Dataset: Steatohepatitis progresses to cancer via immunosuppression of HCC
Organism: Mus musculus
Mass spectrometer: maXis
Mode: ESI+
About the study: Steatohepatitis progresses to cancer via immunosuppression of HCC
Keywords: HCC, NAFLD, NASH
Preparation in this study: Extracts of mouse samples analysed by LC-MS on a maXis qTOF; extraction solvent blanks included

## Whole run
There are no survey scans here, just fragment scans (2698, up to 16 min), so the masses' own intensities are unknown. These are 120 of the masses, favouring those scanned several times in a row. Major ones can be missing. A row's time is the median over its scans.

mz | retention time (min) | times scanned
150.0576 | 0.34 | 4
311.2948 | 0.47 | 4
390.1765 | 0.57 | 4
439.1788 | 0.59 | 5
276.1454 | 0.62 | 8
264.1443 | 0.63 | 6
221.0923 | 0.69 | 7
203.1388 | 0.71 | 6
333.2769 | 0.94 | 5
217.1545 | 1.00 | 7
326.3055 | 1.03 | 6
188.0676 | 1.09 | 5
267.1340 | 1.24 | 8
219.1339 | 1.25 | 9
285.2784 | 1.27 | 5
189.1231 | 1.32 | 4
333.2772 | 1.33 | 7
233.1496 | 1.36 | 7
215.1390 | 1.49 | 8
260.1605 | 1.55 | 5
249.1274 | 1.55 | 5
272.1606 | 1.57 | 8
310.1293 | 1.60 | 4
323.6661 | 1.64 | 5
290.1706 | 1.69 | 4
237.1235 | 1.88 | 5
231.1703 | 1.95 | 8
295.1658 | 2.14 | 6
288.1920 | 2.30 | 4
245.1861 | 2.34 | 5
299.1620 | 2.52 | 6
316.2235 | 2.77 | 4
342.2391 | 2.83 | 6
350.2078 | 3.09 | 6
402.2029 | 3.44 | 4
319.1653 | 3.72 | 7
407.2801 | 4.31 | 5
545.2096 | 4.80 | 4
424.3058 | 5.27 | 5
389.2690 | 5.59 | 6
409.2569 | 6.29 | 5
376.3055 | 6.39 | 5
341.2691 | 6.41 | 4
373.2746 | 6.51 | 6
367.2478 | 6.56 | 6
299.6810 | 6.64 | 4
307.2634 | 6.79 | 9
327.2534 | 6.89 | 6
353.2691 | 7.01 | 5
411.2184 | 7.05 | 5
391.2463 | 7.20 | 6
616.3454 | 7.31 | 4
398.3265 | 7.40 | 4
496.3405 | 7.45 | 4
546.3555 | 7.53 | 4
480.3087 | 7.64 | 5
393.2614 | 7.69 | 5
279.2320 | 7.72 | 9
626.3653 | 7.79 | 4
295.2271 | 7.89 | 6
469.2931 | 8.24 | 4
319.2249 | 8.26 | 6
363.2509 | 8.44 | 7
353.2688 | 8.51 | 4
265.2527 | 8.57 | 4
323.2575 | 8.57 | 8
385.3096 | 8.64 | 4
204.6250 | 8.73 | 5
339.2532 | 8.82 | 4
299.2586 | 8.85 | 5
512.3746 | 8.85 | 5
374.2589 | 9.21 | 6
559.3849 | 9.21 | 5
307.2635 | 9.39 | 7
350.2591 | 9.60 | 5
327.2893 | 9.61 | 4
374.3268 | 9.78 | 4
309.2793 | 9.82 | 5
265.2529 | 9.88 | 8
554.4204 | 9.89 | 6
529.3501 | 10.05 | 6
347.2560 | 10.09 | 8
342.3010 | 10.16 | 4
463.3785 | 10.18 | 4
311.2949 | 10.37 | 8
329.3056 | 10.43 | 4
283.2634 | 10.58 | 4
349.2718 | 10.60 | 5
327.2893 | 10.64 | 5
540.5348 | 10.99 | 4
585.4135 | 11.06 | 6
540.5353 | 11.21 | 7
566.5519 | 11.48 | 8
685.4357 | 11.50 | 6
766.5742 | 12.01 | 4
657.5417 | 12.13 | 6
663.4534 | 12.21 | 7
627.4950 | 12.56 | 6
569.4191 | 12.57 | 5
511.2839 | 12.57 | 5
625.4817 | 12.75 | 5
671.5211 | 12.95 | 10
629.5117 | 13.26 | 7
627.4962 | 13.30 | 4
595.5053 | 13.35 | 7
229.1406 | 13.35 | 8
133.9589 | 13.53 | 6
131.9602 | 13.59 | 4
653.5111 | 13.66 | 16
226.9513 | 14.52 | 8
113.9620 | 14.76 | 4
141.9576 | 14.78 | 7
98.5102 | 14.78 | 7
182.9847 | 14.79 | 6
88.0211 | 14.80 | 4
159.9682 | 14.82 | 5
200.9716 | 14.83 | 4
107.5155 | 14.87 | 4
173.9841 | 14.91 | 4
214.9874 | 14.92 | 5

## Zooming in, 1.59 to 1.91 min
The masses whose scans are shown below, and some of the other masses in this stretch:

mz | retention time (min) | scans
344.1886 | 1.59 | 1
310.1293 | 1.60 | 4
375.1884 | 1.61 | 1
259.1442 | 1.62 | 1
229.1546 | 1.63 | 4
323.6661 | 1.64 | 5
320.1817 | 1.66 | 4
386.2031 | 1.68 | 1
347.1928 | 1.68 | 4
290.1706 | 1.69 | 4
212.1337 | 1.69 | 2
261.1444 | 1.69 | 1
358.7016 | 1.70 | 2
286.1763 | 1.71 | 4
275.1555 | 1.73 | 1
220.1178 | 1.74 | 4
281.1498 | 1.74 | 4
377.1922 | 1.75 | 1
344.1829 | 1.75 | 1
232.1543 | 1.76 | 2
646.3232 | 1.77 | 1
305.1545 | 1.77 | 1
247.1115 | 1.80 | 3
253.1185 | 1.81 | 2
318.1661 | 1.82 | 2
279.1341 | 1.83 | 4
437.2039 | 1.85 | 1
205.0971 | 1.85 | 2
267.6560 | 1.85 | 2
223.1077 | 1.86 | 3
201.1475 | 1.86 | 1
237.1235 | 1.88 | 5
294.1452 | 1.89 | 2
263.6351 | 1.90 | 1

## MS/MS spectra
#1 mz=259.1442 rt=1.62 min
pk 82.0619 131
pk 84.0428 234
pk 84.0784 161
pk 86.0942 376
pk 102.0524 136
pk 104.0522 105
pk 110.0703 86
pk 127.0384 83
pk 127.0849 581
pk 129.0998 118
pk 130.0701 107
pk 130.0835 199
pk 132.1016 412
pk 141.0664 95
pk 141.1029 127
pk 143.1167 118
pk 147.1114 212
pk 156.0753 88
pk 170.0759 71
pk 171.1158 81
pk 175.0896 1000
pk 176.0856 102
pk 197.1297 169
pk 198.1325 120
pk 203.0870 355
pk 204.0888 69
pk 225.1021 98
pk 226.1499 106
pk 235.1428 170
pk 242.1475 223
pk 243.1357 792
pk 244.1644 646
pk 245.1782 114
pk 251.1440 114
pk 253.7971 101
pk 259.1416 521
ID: Small ions: 171.1158 C13H15+, 110.0703 C5H8N3+. No confident formula. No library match.

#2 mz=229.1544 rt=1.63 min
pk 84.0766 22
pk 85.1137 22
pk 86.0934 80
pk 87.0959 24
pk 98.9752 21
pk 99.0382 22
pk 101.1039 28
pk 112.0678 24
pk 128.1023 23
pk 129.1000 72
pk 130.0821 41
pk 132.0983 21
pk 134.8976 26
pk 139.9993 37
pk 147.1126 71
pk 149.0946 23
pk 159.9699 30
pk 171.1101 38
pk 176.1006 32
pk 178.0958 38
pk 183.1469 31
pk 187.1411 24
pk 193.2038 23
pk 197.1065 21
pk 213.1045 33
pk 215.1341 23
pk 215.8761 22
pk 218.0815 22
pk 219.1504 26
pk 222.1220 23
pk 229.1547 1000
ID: Best ion formula, uncertain: C11H21N2O3+. A better scan would help confirm this.

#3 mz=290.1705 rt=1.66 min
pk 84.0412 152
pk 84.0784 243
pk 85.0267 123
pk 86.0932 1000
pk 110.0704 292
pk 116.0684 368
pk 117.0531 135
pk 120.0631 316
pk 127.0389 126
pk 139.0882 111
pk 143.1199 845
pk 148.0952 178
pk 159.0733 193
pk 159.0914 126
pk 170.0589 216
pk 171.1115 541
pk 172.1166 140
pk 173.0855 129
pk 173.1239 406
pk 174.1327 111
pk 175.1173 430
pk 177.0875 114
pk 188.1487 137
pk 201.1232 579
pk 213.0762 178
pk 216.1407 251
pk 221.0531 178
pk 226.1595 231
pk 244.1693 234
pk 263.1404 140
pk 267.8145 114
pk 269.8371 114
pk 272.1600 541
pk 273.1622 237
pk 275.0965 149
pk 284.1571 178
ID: Best ion formula, uncertain: C12H24N3O5+. Some main peaks are unassigned, so the spectrum may be mixed.

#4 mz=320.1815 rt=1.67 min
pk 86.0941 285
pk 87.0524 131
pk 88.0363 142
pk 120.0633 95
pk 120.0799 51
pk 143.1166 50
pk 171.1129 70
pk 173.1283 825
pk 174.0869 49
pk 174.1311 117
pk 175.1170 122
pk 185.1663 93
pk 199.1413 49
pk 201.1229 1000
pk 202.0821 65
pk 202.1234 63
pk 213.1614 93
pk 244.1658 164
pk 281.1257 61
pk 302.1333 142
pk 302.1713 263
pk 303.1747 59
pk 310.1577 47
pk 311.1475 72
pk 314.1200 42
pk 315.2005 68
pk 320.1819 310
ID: Likely formula C13H25N3O6 ([M+H]+, ion C13H26N3O6+).
Assigned peaks: 120.0799 = C8H10N+; 143.1166 = C7H15N2O+; 171.1129 = C8H15N2O2+; 173.1283 = C8H17N2O2+; 174.0869 = C6H12N3O3+; 201.1229 = C9H17N2O3+; 202.0821 = C7H12N3O4+; 302.1713 = C13H24N3O5+; 320.1819 = precursor

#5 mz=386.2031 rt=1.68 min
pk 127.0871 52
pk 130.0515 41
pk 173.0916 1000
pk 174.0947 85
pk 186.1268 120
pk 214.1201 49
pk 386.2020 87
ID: Likely formula C16H27N5O6 ([M+H]+, ion C16H28N5O6+).
Possible structures for C16H27N5O6 [M+H]+ (probability): 0.08 CC(C)C(NC(=O)C(N)CC(N)=O)C(=O)N1CCCC1C(=O)NCC(=O)O (in silico); 0.05 CC(C)C(NC(=O)C(N)CC(N)=O)C(=O)NCC(=O)N1CCCC1C(=O)O (in silico); 0.03 CC(C)C(N)C(=O)NC(CC(N)=O)C(=O)N1CCCC1C(=O)NCC(=O)O (in silico); 0.84 something else
Assigned peaks: 127.0871 = C6H11N2O+; 173.0916 = C7H13N2O3+; 186.1268 = C13H16N+; 386.2020 = precursor

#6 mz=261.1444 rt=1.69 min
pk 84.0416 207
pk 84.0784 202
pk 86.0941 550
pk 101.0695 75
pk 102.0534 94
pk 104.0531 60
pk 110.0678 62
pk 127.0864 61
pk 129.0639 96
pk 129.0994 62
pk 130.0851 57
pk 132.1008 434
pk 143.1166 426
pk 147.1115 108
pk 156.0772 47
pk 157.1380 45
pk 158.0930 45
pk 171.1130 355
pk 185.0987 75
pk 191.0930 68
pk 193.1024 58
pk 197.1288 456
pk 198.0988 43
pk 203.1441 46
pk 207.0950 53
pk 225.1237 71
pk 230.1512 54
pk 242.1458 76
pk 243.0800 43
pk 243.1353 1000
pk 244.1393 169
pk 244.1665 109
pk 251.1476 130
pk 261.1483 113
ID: Composition C11H21N2O5+; not identified further. A better scan would help confirm this.

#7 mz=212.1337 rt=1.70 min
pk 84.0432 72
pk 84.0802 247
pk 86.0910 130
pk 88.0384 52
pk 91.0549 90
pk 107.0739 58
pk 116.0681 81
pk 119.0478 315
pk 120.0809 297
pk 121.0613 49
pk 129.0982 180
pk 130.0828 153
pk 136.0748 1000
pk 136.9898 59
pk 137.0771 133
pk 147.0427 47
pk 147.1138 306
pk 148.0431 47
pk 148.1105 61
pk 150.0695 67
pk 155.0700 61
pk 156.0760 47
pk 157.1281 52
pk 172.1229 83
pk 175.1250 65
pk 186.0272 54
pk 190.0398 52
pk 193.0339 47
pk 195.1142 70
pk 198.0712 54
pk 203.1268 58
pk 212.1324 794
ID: No confident formula. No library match.

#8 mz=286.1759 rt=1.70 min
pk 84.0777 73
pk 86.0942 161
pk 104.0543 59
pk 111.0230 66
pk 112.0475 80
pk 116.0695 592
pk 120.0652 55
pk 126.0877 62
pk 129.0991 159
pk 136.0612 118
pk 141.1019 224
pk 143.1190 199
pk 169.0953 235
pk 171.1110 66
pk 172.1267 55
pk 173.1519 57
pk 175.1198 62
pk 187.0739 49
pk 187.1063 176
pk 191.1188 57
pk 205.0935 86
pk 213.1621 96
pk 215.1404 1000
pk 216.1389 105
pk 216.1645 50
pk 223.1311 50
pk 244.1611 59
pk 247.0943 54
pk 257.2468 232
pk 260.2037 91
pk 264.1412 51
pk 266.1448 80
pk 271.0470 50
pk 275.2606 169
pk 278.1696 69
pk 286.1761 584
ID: Likely formula C13H23N3O4 ([M+H]+, ion C13H24N3O4+). A better scan would help confirm this.
Possible structures for C13H23N3O4 [M+H]+ (probability): 0.12 CC(C)CC(N)C(=O)NCC(=O)N1CCCC1C(=O)O; 0.12 Ile-Gly-Pro, CCC(C)C(N)C(=O)NCC(=O)N1CCCC1C(=O)O; 0.09 Gly-Leu-Pro, CC(C)CC(NC(=O)CN)C(=O)N1CCCC1C(=O)O; 0.05 Ala-Val-Pro, CC(N)C(=O)NC(C(=O)N1CCCC1C(=O)O)C(C)C; 0.04 Val-Ala-Pro, CC(NC(=O)C(N)C(C)C)C(=O)N1CCCC1C(=O)O; 0.58 something else
Assigned peaks: 116.0695 = C5H10NO2+; 120.0652 = C4H10NO3+; 141.1019 = C7H13N2O+; 187.1063 = C8H15N2O3+; 215.1404 = C13H17N3+•; 286.1761 = precursor

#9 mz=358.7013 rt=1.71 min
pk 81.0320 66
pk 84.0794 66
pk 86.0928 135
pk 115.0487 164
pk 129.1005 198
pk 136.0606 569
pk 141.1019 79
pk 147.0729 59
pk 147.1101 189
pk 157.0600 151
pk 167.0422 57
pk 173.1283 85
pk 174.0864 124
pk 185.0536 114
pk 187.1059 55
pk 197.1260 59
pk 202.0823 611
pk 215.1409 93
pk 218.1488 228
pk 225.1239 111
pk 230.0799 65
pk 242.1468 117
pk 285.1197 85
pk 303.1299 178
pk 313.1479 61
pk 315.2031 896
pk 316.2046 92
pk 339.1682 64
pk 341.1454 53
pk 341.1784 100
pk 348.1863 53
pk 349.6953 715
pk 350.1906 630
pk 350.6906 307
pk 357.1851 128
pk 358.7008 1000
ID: Small ions: 157.0600 C6H9N2O3+, 141.1019 C7H13N2O+. No confident formula. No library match.

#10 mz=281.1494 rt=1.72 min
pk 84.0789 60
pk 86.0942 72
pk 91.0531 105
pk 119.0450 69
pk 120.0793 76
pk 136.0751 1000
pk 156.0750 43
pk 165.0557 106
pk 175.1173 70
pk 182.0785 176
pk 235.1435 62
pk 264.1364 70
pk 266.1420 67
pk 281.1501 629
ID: [M+H]+ of C14H20N2O4; a weak lead is Tyrosyl-Valine, CC(C)C(NC(=O)C(N)Cc1ccc(O)cc1)C(=O)O or something close to it. Likely class: Carboxylic acids and derivatives. A better scan would help confirm this.
Possible structures for C14H20N2O4 [M+H]+ (probability): 0.38 Tyrosyl-Valine, CC(C)C(NC(=O)C(N)Cc1ccc(O)cc1)C(=O)O; 0.03 CCCC(NC(=O)C(N)Cc1ccc(O)cc1)C(=O)O (in silico); 0.59 something else
Assigned peaks: 91.0531 = C7H7+; 119.0450 = C3H7N2O3+; 136.0751 = C8H10NO+; 235.1435 = C13H19N2O2+; 281.1501 = precursor

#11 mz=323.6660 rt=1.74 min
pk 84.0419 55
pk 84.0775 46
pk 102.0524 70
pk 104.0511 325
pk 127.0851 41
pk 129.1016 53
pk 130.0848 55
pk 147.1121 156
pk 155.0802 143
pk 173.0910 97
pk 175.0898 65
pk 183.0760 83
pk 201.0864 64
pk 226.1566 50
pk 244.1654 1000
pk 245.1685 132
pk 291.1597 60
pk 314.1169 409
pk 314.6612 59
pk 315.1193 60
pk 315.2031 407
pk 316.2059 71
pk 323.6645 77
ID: No confident formula. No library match.

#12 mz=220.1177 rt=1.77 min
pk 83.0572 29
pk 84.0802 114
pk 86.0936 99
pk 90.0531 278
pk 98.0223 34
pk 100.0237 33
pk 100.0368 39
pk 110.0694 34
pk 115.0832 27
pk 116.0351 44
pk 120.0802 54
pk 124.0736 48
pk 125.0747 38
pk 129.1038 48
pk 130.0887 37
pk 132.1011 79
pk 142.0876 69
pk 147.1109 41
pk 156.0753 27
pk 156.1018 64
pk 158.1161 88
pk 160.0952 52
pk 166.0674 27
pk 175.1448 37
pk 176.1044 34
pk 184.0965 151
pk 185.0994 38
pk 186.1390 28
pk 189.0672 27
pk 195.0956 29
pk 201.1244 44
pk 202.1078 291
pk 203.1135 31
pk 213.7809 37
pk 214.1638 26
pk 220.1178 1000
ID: Composition C9H18NO5+; not identified further.

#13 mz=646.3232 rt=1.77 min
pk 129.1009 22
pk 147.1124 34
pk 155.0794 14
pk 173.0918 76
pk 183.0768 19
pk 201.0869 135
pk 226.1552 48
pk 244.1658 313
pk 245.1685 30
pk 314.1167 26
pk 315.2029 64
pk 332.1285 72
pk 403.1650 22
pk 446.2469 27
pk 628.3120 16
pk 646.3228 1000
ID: Likely CSCCC(NC(=O)C(C)NC(=O)C(N)CCC(=O)O)C(=O)NC(C)C(=O)N1CCCC1C(=O)NC(CCCCN)C(=O)O or a close isomer (C27H47N7O9S, [M+H]+). Likely class: Polypeptides.
Assigned peaks: 129.1009 = C6H13N2O+; 147.1124 = C6H15N2O2+; 173.0918 = C7H13N2O3+; 226.1552 = C11H20N3O2+; 628.3120 = C27H46N7O8S+; 646.3228 = precursor

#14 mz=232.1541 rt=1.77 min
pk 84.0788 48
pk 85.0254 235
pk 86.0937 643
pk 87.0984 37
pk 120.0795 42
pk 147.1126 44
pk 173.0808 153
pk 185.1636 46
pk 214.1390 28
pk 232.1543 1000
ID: Best ion formula, uncertain: C11H22NO4+.

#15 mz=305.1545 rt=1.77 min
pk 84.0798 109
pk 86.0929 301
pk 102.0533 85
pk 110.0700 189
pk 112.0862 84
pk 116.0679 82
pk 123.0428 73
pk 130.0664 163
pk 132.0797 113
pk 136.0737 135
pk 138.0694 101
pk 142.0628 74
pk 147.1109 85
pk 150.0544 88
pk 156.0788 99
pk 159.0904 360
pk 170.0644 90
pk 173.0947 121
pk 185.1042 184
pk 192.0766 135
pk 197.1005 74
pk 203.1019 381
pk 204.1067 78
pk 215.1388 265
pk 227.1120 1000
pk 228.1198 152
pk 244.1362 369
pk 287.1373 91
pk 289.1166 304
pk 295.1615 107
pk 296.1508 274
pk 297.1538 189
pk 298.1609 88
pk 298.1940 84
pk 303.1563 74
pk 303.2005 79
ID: Small ions: 112.0862 C5H10N3+, 84.0798 C5H10N+. No confident formula. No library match.

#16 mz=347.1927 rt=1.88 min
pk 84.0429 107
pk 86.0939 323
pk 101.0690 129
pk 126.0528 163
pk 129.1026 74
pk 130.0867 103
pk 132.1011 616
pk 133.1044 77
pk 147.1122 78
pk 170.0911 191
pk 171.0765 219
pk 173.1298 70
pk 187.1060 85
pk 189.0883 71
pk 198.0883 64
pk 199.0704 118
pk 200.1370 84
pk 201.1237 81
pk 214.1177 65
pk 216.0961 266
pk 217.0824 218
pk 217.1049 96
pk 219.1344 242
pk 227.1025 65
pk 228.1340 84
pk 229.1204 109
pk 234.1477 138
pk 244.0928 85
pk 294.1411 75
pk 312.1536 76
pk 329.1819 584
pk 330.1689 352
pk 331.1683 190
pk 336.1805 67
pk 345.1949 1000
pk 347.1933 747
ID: Best ion formula, uncertain: C14H27N4O6+.
Assigned peaks: 126.0528 = C4H6N4O+•; 129.1026 = C6H13N2O+; 130.0867 = C6H12NO2+; 132.1011 = C6H14NO2+; 147.1122 = C6H15N2O2+; 170.0911 = C7H12N3O2+; 171.0765 = C7H11N2O3+; 199.0704 = C8H11N2O4+; 214.1177 = C9H16N3O3+; 216.0961 = C8H14N3O4+; 227.1025 = C10H15N2O4+; 228.1340 = C10H18N3O3+; 229.1204 = C13H15N3O+•; 234.1477 = C12H18N4O+•; 244.0928 = C9H14N3O5+; 312.1536 = C14H22N3O5+; 329.1819 = C14H25N4O5+; 347.1933 = precursor

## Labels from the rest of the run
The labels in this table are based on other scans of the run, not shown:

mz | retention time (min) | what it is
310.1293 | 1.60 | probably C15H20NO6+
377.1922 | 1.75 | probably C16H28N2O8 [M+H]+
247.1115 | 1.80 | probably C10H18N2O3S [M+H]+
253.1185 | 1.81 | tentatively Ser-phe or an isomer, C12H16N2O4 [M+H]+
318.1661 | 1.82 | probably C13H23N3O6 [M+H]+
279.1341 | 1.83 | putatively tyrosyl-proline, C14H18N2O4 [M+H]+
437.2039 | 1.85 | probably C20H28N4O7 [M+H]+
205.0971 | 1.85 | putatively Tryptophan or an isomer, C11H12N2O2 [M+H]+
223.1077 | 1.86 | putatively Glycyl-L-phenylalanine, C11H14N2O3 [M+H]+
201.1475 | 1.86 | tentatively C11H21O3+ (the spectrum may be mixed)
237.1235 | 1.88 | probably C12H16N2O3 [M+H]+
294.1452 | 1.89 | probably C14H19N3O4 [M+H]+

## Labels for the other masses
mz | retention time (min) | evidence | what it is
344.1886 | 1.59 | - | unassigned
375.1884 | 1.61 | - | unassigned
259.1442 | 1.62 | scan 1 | unassigned
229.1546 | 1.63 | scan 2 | tentatively C11H21N2O3+
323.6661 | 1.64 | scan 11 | unassigned
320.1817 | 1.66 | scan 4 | probably C13H25N3O6 [M+H]+
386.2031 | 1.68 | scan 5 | probably C16H27N5O6 [M+H]+
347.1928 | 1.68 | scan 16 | tentatively C14H27N4O6+
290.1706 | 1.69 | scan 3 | tentatively C12H24N3O5+ (the spectrum may be mixed)
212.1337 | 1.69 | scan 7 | unassigned
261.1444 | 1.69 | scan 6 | probably C11H21N2O5+
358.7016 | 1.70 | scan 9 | unassigned
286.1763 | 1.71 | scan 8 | probably C13H23N3O4 [M+H]+
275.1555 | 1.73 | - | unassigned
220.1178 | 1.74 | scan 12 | probably C9H18NO5+
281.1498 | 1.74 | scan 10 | tentatively Tyrosyl-Valine or an isomer, C14H20N2O4 [M+H]+
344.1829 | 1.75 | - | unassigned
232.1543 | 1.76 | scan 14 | tentatively C11H22NO4+
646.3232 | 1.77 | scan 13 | likely CSCCC(NC(=O)C(C)NC(=O)C(N)CCC(=O)O)C(=O)NC(C)C(=O)N1CCCC1C(=O)NC(CCCCN)C(=O)O or an isomer, C27H47N7O9S [M+H]+
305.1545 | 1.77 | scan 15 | unassigned
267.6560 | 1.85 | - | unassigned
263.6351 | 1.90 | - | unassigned